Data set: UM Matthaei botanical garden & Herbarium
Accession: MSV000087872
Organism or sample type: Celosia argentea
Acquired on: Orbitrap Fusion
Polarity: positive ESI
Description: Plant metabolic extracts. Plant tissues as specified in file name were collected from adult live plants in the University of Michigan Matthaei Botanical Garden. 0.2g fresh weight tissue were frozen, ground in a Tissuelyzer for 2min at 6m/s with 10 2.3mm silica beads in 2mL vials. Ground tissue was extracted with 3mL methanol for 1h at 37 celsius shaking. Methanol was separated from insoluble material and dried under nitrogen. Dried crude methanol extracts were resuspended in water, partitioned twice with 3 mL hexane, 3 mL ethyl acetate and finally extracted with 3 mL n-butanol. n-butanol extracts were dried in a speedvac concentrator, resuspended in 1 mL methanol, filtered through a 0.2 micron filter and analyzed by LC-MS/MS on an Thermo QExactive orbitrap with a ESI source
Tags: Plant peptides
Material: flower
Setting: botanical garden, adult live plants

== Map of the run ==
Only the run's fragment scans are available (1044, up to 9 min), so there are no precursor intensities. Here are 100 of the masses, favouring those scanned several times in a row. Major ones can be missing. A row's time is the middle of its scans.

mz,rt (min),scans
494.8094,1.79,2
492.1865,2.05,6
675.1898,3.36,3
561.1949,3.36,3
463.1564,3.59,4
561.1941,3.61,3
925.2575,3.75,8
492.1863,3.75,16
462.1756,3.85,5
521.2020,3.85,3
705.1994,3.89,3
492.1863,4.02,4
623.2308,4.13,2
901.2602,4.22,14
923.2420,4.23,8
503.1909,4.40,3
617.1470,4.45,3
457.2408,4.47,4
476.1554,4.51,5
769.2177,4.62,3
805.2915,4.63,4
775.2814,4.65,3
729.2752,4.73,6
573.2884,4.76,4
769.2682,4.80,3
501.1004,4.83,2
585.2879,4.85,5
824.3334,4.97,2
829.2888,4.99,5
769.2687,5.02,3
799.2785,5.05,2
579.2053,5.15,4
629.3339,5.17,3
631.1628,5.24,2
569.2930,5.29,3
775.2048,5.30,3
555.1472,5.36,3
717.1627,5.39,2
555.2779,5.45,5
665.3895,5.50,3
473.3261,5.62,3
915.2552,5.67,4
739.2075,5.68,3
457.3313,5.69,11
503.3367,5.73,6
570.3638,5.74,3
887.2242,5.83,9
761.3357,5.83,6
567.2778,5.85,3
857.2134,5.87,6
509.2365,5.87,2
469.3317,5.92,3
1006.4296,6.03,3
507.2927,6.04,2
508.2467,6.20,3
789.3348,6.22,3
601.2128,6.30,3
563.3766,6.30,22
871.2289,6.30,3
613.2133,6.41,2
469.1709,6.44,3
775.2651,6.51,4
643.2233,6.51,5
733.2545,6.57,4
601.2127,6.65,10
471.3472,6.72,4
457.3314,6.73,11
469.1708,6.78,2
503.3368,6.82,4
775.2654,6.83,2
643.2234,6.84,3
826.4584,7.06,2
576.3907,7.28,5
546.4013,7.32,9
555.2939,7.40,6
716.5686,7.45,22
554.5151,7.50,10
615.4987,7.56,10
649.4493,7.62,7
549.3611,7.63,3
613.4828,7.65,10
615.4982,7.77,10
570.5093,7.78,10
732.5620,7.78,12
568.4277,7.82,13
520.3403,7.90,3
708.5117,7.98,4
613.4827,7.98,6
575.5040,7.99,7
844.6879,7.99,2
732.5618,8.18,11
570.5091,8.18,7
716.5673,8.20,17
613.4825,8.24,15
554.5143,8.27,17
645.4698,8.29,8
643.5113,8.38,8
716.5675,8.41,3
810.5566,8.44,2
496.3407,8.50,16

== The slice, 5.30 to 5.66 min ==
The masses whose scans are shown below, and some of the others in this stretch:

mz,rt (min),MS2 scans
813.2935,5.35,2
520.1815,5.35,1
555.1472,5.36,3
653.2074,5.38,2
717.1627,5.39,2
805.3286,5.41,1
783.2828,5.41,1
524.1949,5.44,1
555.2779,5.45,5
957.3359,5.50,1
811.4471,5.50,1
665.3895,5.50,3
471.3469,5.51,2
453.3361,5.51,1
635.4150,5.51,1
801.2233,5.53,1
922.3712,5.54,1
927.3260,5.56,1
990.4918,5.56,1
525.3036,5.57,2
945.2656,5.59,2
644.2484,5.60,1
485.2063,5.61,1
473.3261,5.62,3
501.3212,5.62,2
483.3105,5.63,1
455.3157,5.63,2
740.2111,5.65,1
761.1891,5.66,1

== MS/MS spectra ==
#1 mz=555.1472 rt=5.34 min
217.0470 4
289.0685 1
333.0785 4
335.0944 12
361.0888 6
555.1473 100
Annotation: Likely formula C26H28O12 ([M+Na]+, ion C26H28NaO12+). Estimated probability 0.91.
Structure candidates for C26H28O12 [M+Na]+, most likely first:
C=CC1C2=CCOC(=O)C2=COC1OC1OC2COC3OC(OC2C(O)C1O)C(=CC)C1=C3C(=O)OCC1, p=13%
other, p=87%
Peak formulas, by exact mass:
217.0470: C10H10NaO4+
289.0685: C13H14NaO6+
333.0785: C11H18NaO10+
335.0944: C11H20NaO10+
361.0888: C16H18NaO8+
555.1473: C26H28NaO12+ precursor

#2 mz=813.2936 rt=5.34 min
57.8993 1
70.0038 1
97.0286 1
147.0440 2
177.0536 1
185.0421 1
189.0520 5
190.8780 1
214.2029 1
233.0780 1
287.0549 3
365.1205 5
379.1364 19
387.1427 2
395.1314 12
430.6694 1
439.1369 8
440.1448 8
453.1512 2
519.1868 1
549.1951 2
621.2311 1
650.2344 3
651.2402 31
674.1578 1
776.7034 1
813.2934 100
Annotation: Likely formula C39H50O17 ([M+Na]+, ion C39H50NaO17+). Estimated probability 0.96.
Structure candidates for C39H50O17 [M+Na]+, most likely first:
COc1cc(C2OCC3C(c4cc(OC)c(OC(CO)Cc5cc(OC)c(OC6OC(CO)C(O)C(O)C6O)c(OC)c5)c(OC)c4)OCC23)cc(OC)c1O (in silico), p=9%
COc1cc(C2OCC3C(c4cc(OC)c(OC(CO)Cc5ccc(OC)c(OC6OC(CO)C(O)C(O)C6O)c5OC)c(OC)c4)OCC23)cc(OC)c1O (in silico), p=6%
COc1cc(C2OCC3C(c4cc(OC)c(OC(C)C(O)c5cc(OC)c(OC6OC(CO)C(O)C(O)C6O)c(OC)c5)c(OC)c4)OCC23)cc(OC)c1O (in silico), p=4%
other, p=81%
Peak formulas, by exact mass:
147.0440: C9H7O2+
189.0520: C9H10NaO3+
233.0780: C11H14NaO4+
287.0549: C15H11O6+
365.1205: C16H22NaO8+
379.1364: C17H24NaO8+
387.1427: C19H24NaO7+
395.1314: C17H24NaO9+
439.1369: C22H24NaO8+
440.1448: C22H25NaO8+•
453.1512: C23H26NaO8+
519.1868: C26H31O11+
651.2402: C33H40NaO12+
813.2934: C39H50NaO17+ precursor

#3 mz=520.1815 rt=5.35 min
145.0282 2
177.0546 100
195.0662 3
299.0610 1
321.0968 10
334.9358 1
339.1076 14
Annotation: Ion C25H30NO11+; neutral C25H26O11, RDBE 13; structure open.
Peak formulas, by exact mass:
177.0546: C10H9O3+
321.0968: C16H17O7+
339.1076: C16H19O8+

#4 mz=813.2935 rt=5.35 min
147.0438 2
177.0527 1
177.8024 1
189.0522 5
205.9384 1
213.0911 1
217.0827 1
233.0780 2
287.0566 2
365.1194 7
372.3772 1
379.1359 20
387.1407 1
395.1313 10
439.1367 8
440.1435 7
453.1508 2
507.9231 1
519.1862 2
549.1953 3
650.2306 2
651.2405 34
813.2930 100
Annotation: Likely formula C39H50O17 ([M+Na]+, ion C39H50NaO17+). Estimated probability 0.97.
Structure candidates for C39H50O17 [M+Na]+, most likely first:
COc1cc(C2OCC3C(c4cc(OC)c(OC(CO)Cc5cc(OC)c(OC6OC(CO)C(O)C(O)C6O)c(OC)c5)c(OC)c4)OCC23)cc(OC)c1O (in silico), p=9%
COc1cc(C2OCC3C(c4cc(OC)c(OC(CO)Cc5ccc(OC)c(OC6OC(CO)C(O)C(O)C6O)c5OC)c(OC)c4)OCC23)cc(OC)c1O (in silico), p=6%
COc1cc(C2OCC3C(c4cc(OC)c(OC(C)C(O)c5cc(OC)c(OC6OC(CO)C(O)C(O)C6O)c(OC)c5)c(OC)c4)OCC23)cc(OC)c1O (in silico), p=4%
other, p=81%
Peak formulas, by exact mass:
147.0438: C9H7O2+
177.0527: C8H10NaO3+
189.0522: C9H10NaO3+
233.0780: C11H14NaO4+
379.1359: C17H24NaO8+
387.1407: C19H24NaO7+
395.1313: C17H24NaO9+
439.1367: C22H24NaO8+
440.1435: C22H25NaO8+•
453.1508: C23H26NaO8+
519.1862: C26H31O11+
651.2405: C33H40NaO12+
813.2930: C39H50NaO17+ precursor

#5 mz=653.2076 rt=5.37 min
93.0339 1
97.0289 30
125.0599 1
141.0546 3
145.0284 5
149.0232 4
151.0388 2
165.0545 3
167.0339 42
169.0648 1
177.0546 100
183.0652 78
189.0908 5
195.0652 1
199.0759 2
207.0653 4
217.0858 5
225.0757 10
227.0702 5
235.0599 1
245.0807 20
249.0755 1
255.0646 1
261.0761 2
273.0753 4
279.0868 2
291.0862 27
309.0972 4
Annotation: [M+H]+ of C30H36O16; a weak lead is COc1cc(C=CC(=O)OCC2(O)COC(OC3C(Oc4cc(O)c(C(C)=O)c(OC)c4)OC(CO)C(O)C3O)C2O)ccc1O or something close to it. Estimated probability 0.51.
Structure candidates for C30H36O16 [M+H]+, most likely first:
COc1cc(C=CC(=O)OCC2(O)COC(OC3C(Oc4cc(O)c(C(C)=O)c(OC)c4)OC(CO)C(O)C3O)C2O)ccc1O, p=22%
COc1cc(C=CC(=O)OCC2(O)COC(OCC3OC(Oc4cc(O)c(C(C)=O)c(OC)c4)C(O)C(O)C3O)C2O)ccc1O (in silico), p=9%
other, p=69%
Peak formulas, by exact mass:
97.0289: C5H5O2+
145.0284: C9H5O2+
167.0339: C8H7O4+
177.0546: C10H9O3+
183.0652: C9H11O4+
189.0908: C12H13O2+
207.0653: C11H11O4+
217.0858: C13H13O3+
225.0757: C11H13O5+
227.0702: C14H11O3+
245.0807: C14H13O4+
273.0753: C15H13O5+
291.0862: C15H15O6+

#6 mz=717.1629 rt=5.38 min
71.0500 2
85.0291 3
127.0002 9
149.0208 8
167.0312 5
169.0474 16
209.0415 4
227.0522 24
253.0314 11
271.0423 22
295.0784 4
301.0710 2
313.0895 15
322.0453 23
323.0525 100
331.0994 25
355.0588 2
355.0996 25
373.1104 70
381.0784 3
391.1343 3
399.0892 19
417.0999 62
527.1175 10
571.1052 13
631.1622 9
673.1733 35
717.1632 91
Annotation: Likely formula C31H34O18 ([M+Na]+, ion C31H34NaO18+). Estimated probability 0.99.
Structure candidates for C31H34O18 [M+Na]+, most likely first:
COc1cc(O)c2c(=O)c(OC3OC(COC(=O)CC(=O)O)C(O)C(O)C3OC3OC(C)C(O)C(O)C3O)c(-c3ccc(O)cc3)oc2c1 (in silico), p=5%
COc1ccc(-c2oc3cc(O)cc(O)c3c(=O)c2OC2OC(COC(=O)CC(=O)O)C(O)C(O)C2OC2OC(C)C(O)C(O)C2O)cc1 (in silico), p=5%
other, p=90%
Peak formulas, by exact mass:
127.0002: C3H4NaO4+
149.0208: C6H6NaO3+
167.0312: C6H8NaO4+
169.0474: C6H10NaO4+
209.0415: C8H10NaO5+
227.0522: C8H12NaO6+
253.0314: C9H10NaO7+
271.0423: C9H12NaO8+
313.0895: C12H18NaO8+
322.0453: C16H11NaO6+•
323.0525: C16H12NaO6+
331.0994: C12H20NaO9+
355.0996: C14H20NaO9+
373.1104: C14H22NaO10+
399.0892: C15H20NaO11+
417.0999: C15H22NaO12+
571.1052: C25H24NaO14+
631.1622: C28H32NaO15+ loss of C3H2O3
673.1733: C30H34NaO16+ loss of CO2
717.1632: C31H34NaO18+ precursor

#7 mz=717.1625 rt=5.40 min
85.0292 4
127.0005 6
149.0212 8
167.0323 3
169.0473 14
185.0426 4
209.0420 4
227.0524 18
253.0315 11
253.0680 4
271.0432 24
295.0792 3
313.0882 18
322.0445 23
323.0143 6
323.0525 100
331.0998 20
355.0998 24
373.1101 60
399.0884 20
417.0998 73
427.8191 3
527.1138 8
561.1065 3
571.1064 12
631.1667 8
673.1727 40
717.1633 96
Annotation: Likely formula C31H34O18 ([M+Na]+, ion C31H34NaO18+). Estimated probability 0.99.
Structure candidates for C31H34O18 [M+Na]+, most likely first:
COc1cc(O)c2c(=O)c(OC3OC(COC(=O)CC(=O)O)C(O)C(O)C3OC3OC(C)C(O)C(O)C3O)c(-c3ccc(O)cc3)oc2c1 (in silico), p=5%
COc1ccc(-c2oc3cc(O)cc(O)c3c(=O)c2OC2OC(COC(=O)CC(=O)O)C(O)C(O)C2OC2OC(C)C(O)C(O)C2O)cc1 (in silico), p=5%
other, p=90%
Peak formulas, by exact mass:
85.0292: C4H5O2+
127.0005: C3H4NaO4+
149.0212: C6H6NaO3+
169.0473: C6H10NaO4+
227.0524: C8H12NaO6+
253.0315: C9H10NaO7+
253.0680: C10H14NaO6+
271.0432: C9H12NaO8+
322.0445: C16H11NaO6+•
323.0525: C16H12NaO6+
331.0998: C12H20NaO9+
355.0998: C14H20NaO9+
373.1101: C14H22NaO10+
417.0998: C15H22NaO12+
571.1064: C25H24NaO14+
631.1667: C30H31O15+ loss of CH3NaO3
673.1727: C30H34NaO16+ loss of CO2
717.1633: C31H34NaO18+ precursor

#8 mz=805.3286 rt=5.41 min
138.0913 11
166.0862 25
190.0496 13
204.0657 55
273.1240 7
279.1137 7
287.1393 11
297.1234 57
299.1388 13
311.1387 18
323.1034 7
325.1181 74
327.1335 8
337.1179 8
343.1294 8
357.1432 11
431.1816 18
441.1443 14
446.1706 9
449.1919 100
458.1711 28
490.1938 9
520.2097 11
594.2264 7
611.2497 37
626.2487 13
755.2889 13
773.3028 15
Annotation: Likely formula C41H48N4O13 ([M+H]+, ion C41H49N4O13+). Estimated probability 0.99.
Structure candidates for C41H48N4O13 [M+H]+, most likely first:
Ep-PxB-5, C=CC1=C(C)C(=Cc2[nH]c(C3c4[nH]c(Cc5[nH]c(C=O)c(C)c5CCOC5OC(CO)C(O)C(O)C5O)c(C)c4C(=O)C3C(=O)OC)c(CCC(=O)O)c2C)NC1=O, p=26%
other, p=74%
Peak formulas, by exact mass:
138.0913: C8H12NO+
166.0862: C9H12NO2+
190.0496: C10H8NO3+
204.0657: C11H10NO3+
273.1240: C15H17N2O3+
279.1137: C17H15N2O2+
287.1393: C16H19N2O3+
297.1234: C17H17N2O3+
299.1388: C17H19N2O3+
311.1387: C18H19N2O3+
323.1034: C18H15N2O4+
325.1181: C18H17N2O4+
327.1335: C18H19N2O4+
337.1179: C19H17N2O4+
343.1294: C18H19N2O5+
357.1432: C16H23NO8+•
431.1816: C22H27N2O7+
441.1443: C26H21N2O5+
446.1706: C25H24N3O5+
449.1919: C22H29N2O8+
458.1711: C26H24N3O5+
490.1938: C21H32NO12+
594.2264: C39H32NO5+
626.2487: C35H36N3O8+
773.3028: C40H45N4O12+ loss of CH4O

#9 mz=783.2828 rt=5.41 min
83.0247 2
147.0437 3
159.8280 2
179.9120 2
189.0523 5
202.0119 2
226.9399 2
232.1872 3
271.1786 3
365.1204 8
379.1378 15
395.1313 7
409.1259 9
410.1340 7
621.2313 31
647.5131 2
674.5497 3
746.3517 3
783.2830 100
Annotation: Likely formula C38H48O16 ([M+Na]+, ion C38H48NaO16+). Estimated probability 0.95.
Structure candidates for C38H48O16 [M+Na]+, most likely first:
COc1cc(C2OCC3C(c4cc(OC)c(OC(C)C(O)c5cc(OC)c(OC6OC(CO)C(O)C(O)C6O)c(OC)c5)c(OC)c4)OCC23)ccc1O (in silico), p=6%
COc1cc(C2OCC3C(c4cc(OC)c(OC(CO)C(OC)c5ccc(OC6OC(CO)C(O)C(O)C6O)c(OC)c5)c(OC)c4)OCC23)ccc1O (in silico), p=6%
COc1cc(C(OC)C(CO)Oc2c(OC)cc(C3Oc4c(OC)cc(C=CCO)cc4C3CO)cc2OC)ccc1OC1OC(CO)C(O)C(O)C1O (in silico), p=4%
other, p=84%
Peak formulas, by exact mass:
147.0437: C9H7O2+
189.0523: C9H10NaO3+
365.1204: C16H22NaO8+
395.1313: C17H24NaO9+
409.1259: C21H22NaO7+
410.1340: C21H23NaO7+•
621.2313: C32H38NaO11+
783.2830: C38H48NaO16+ precursor

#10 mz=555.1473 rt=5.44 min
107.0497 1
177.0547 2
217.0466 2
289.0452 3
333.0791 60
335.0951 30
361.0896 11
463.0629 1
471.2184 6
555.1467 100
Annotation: Likely formula C26H28O12 ([M+Na]+, ion C26H28NaO12+). Estimated probability 0.90.
Structure candidates for C26H28O12 [M+Na]+, most likely first:
C=CC1C2=CCOC(=O)C2=COC1OC1OC2COC3OC(OC2C(O)C1O)C(=CC)C1=C3C(=O)OCC1, p=13%
other, p=87%
Peak formulas, by exact mass:
333.0791: C11H18NaO10+
335.0951: C11H20NaO10+
361.0896: C16H18NaO8+
555.1467: C26H28NaO12+ precursor

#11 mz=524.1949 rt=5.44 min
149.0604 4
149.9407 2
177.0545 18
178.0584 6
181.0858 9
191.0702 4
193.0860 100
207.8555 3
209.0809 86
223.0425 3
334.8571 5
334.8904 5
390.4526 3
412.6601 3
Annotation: Tentative formulas, best first: C27H31N3O6P+ 0.44.

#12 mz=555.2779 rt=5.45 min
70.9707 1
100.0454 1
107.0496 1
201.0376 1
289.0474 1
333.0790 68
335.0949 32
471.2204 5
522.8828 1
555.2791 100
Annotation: Likely formula C26H44O11 ([M+Na]+, ion C26H44NaO11+). Estimated probability 0.99. Likely class: Prenol lipids.
Peak formulas, by exact mass:
333.0790: C11H18NaO10+
335.0949: C11H20NaO10+
471.2204: C21H36NaO10+ loss of C5H8O
555.2791: C26H44NaO11+ precursor

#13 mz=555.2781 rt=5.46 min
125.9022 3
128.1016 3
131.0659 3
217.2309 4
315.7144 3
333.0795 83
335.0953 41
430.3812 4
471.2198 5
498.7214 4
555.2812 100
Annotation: Likely formula C26H44O11 ([M+Na]+, ion C26H44NaO11+). Estimated probability 0.98.
Peak formulas, by exact mass:
333.0795: C11H18NaO10+
335.0953: C11H20NaO10+
471.2198: C21H36NaO10+ loss of C5H8O
555.2812: C26H44NaO11+ precursor

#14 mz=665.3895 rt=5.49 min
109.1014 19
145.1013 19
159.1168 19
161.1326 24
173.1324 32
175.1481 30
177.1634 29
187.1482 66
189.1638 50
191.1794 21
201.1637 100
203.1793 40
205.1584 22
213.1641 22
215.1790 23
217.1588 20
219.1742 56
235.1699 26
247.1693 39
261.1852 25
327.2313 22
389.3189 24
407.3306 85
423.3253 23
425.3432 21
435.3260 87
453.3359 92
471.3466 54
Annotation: [M+H]+ of C36H56O11; a weak lead is CC1(C)CCC2(C(=O)O)CCC3(C)C(=CCC4C5(C)CC(O)C(OC6OC(C(=O)O)C(O)C(O)C6O)C(C)(CO)C5CCC43C)C2C1 or something close to it. Estimated probability 0.52.
Peak formulas, by exact mass:
109.1014: C8H13+
145.1013: C11H13+
159.1168: C12H15+
161.1326: C12H17+
173.1324: C13H17+
175.1481: C13H19+
177.1634: C13H21+
187.1482: C14H19+
189.1638: C14H21+
191.1794: C14H23+
201.1637: C15H21+
203.1793: C15H23+
205.1584: C14H21O+
213.1641: C16H21+
215.1790: C16H23+
217.1588: C15H21O+
219.1742: C15H23O+
235.1699: C15H23O2+
247.1693: C16H23O2+
261.1852: C17H25O2+
327.2313: C22H31O2+
407.3306: C29H43O+
423.3253: C29H43O2+
425.3432: C29H45O2+
435.3260: C30H43O2+
453.3359: C30H45O3+
471.3466: C30H47O4+

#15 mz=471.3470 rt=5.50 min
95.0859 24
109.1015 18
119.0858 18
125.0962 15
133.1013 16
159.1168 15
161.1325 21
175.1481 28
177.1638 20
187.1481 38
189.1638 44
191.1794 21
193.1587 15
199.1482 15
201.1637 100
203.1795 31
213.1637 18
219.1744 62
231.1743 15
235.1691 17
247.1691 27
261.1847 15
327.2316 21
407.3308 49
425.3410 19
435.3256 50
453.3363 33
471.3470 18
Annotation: The ion is C30H47O4+. Estimated probability 1.00.
Peak formulas, by exact mass:
95.0859: C7H11+
109.1015: C8H13+
119.0858: C9H11+
125.0962: C8H13O+
133.1013: C10H13+
159.1168: C12H15+
161.1325: C12H17+
175.1481: C13H19+
177.1638: C13H21+
187.1481: C14H19+
189.1638: C14H21+
191.1794: C14H23+
193.1587: C13H21O+
199.1482: C15H19+
201.1637: C15H21+
203.1795: C15H23+
213.1637: C16H21+
219.1744: C15H23O+
231.1743: C16H23O+
235.1691: C15H23O2+
247.1691: C16H23O2+
261.1847: C17H25O2+
327.2316: C22H31O2+
407.3308: C29H43O+ loss of CH2O2 + H2O
425.3410: C29H45O2+ loss of CH2O2
435.3256: C30H43O2+ loss of 2 H2O
453.3363: C30H45O3+ loss of H2O
471.3470: C30H47O4+ precursor

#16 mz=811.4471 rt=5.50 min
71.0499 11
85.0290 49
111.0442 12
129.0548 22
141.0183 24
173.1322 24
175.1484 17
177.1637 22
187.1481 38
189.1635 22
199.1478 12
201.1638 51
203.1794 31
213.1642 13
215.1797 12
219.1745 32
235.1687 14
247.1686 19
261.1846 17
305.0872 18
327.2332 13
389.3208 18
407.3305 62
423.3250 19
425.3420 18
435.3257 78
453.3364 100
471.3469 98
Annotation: Likely formula C42H66O15 ([M+H]+, ion C42H67O15+). Estimated probability 0.99.
Peak formulas, by exact mass:
71.0499: C4H7O+
85.0290: C4H5O2+
111.0442: C6H7O2+
129.0548: C6H9O3+
141.0183: C6H5O4+
173.1322: C13H17+
175.1484: C13H19+
177.1637: C13H21+
187.1481: C14H19+
189.1635: C14H21+
199.1478: C15H19+
201.1638: C15H21+
203.1794: C15H23+
213.1642: C16H21+
215.1797: C16H23+
219.1745: C15H23O+
235.1687: C15H23O2+
247.1686: C16H23O2+
261.1846: C17H25O2+
305.0872: C12H17O9+
327.2332: C22H31O2+
389.3208: C29H41+
407.3305: C29H43O+
423.3250: C29H43O2+
425.3420: C29H45O2+
435.3257: C30H43O2+
453.3364: C30H45O3+
471.3469: C30H47O4+

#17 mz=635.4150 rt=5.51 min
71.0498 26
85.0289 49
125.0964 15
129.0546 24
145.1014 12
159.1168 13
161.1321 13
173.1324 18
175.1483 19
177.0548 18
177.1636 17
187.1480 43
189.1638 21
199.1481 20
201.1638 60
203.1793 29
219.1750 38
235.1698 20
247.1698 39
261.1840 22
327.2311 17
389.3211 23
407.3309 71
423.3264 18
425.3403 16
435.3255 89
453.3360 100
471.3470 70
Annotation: Likely formula C36H58O9 ([M+H]+, ion C36H59O9+). Estimated probability 0.97.
Structure candidates for C36H58O9 [M+H]+, most likely first:
CC1OC(OC2C(O)CC3(C)C(CCC4(C)C3CC=C3C5CC(C)(C)CCC5(C(=O)O)CCC34C)C2(C)CO)C(O)C(O)C1O (in silico), p=11%
other, p=89%
Peak formulas, by exact mass:
71.0498: C4H7O+
85.0289: C4H5O2+
125.0964: C8H13O+
129.0546: C6H9O3+
145.1014: C11H13+
159.1168: C12H15+
161.1321: C12H17+
173.1324: C13H17+
175.1483: C13H19+
177.0548: C10H9O3+
177.1636: C13H21+
187.1480: C14H19+
189.1638: C14H21+
199.1481: C15H19+
201.1638: C15H21+
203.1793: C15H23+
219.1750: C15H23O+
235.1698: C15H23O2+
247.1698: C16H23O2+
327.2311: C22H31O2+
407.3309: C29H43O+
423.3264: C29H43O2+
425.3403: C29H45O2+
453.3360: C30H45O3+
471.3470: C30H47O4+

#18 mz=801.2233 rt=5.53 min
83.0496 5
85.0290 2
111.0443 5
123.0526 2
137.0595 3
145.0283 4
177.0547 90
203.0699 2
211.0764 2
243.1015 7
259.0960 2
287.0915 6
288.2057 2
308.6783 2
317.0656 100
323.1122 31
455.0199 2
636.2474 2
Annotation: The ion is C38H41O19+. Estimated probability 0.99. Likely class: Flavonoids.
Peak formulas, by exact mass:
83.0496: C5H7O+
111.0443: C6H7O2+
177.0547: C10H9O3+
243.1015: C15H15O3+
287.0915: C16H15O5+
317.0656: C16H13O7+
323.1122: C16H19O7+

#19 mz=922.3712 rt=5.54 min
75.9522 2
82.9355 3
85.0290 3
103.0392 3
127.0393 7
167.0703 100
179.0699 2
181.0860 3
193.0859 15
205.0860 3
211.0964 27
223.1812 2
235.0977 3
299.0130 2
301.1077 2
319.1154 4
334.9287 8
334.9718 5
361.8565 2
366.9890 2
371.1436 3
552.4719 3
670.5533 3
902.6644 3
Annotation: Tentative composition C44H60NO20+. This ion alone may not settle the call. Estimated probability 0.75.
Peak formulas, by exact mass:
127.0393: C6H7O3+
167.0703: C9H11O3+
193.0859: C11H13O3+
211.0964: C11H15O4+

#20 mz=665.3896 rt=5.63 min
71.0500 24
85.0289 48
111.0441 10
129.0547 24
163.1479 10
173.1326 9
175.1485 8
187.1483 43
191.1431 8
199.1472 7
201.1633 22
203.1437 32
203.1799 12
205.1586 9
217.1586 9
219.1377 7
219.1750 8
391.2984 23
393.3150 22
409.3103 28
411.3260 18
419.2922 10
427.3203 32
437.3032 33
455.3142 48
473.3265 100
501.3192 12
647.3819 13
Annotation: Likely formula C36H56O11 ([M+H]+, ion C36H57O11+). Estimated probability 0.99.
Peak formulas, by exact mass:
71.0500: C4H7O+
85.0289: C4H5O2+
111.0441: C6H7O2+
129.0547: C6H9O3+
163.1479: C12H19+
173.1326: C13H17+
175.1485: C13H19+
187.1483: C14H19+
191.1431: C13H19O+
201.1633: C15H21+
203.1437: C14H19O+
203.1799: C15H23+
205.1586: C14H21O+
217.1586: C15H21O+
219.1377: C14H19O2+
219.1750: C15H23O+
393.3150: C28H41O+
409.3103: C28H41O2+
411.3260: C28H43O2+
427.3203: C28H43O3+
473.3265: C29H45O5+

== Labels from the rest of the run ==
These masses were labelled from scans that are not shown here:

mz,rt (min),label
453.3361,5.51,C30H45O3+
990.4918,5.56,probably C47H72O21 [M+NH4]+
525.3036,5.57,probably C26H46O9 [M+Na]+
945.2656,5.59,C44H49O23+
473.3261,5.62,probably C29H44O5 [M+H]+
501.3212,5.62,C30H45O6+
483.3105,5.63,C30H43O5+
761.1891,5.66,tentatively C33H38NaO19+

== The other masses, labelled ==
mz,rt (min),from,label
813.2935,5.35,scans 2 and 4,probably C39H50O17 [M+Na]+
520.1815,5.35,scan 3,C25H30NO11+
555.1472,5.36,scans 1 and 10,probably C26H28O12 [M+Na]+
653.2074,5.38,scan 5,"tentatively COc1cc(C=CC(=O)OCC2(O)COC(OC3C(Oc4cc(O)c(C(C)=O)c(OC)c4)OC(CO)C(O)C3O)C2O)ccc1O or an isomer, C30H36O16 [M+H]+"
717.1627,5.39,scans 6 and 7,probably C31H34O18 [M+Na]+
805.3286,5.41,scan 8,probably C41H48N4O13 [M+H]+
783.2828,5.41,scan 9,probably C38H48O16 [M+Na]+
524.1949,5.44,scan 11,unknown
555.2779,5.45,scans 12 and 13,probably C26H44O11 [M+Na]+
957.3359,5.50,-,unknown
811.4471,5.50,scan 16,probably C42H66O15 [M+H]+
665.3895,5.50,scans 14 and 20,"tentatively CC1(C)CCC2(C(=O)O)CCC3(C)C(=CCC4C5(C)CC(O)C(OC6OC(C(=O)O)C(O)C(O)C6O)C(C)(CO)C5CCC43C)C2C1 or an isomer, C36H56O11 [M+H]+"
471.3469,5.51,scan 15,C30H47O4+
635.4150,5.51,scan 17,probably C36H58O9 [M+H]+
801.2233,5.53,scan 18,C38H41O19+
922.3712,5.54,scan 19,tentatively C44H60NO20+
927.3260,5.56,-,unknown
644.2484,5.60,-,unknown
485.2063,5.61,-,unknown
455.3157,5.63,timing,probably [M+H-H2O]+ of the molecule that gives 473.3261 (C29H44O5)
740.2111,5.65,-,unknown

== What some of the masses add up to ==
- At 5.62 min, 2 masses probably come from one molecule, C29H44O5: 473.3261 [M+H]+ and 455.3157 [M+H-H2O]+.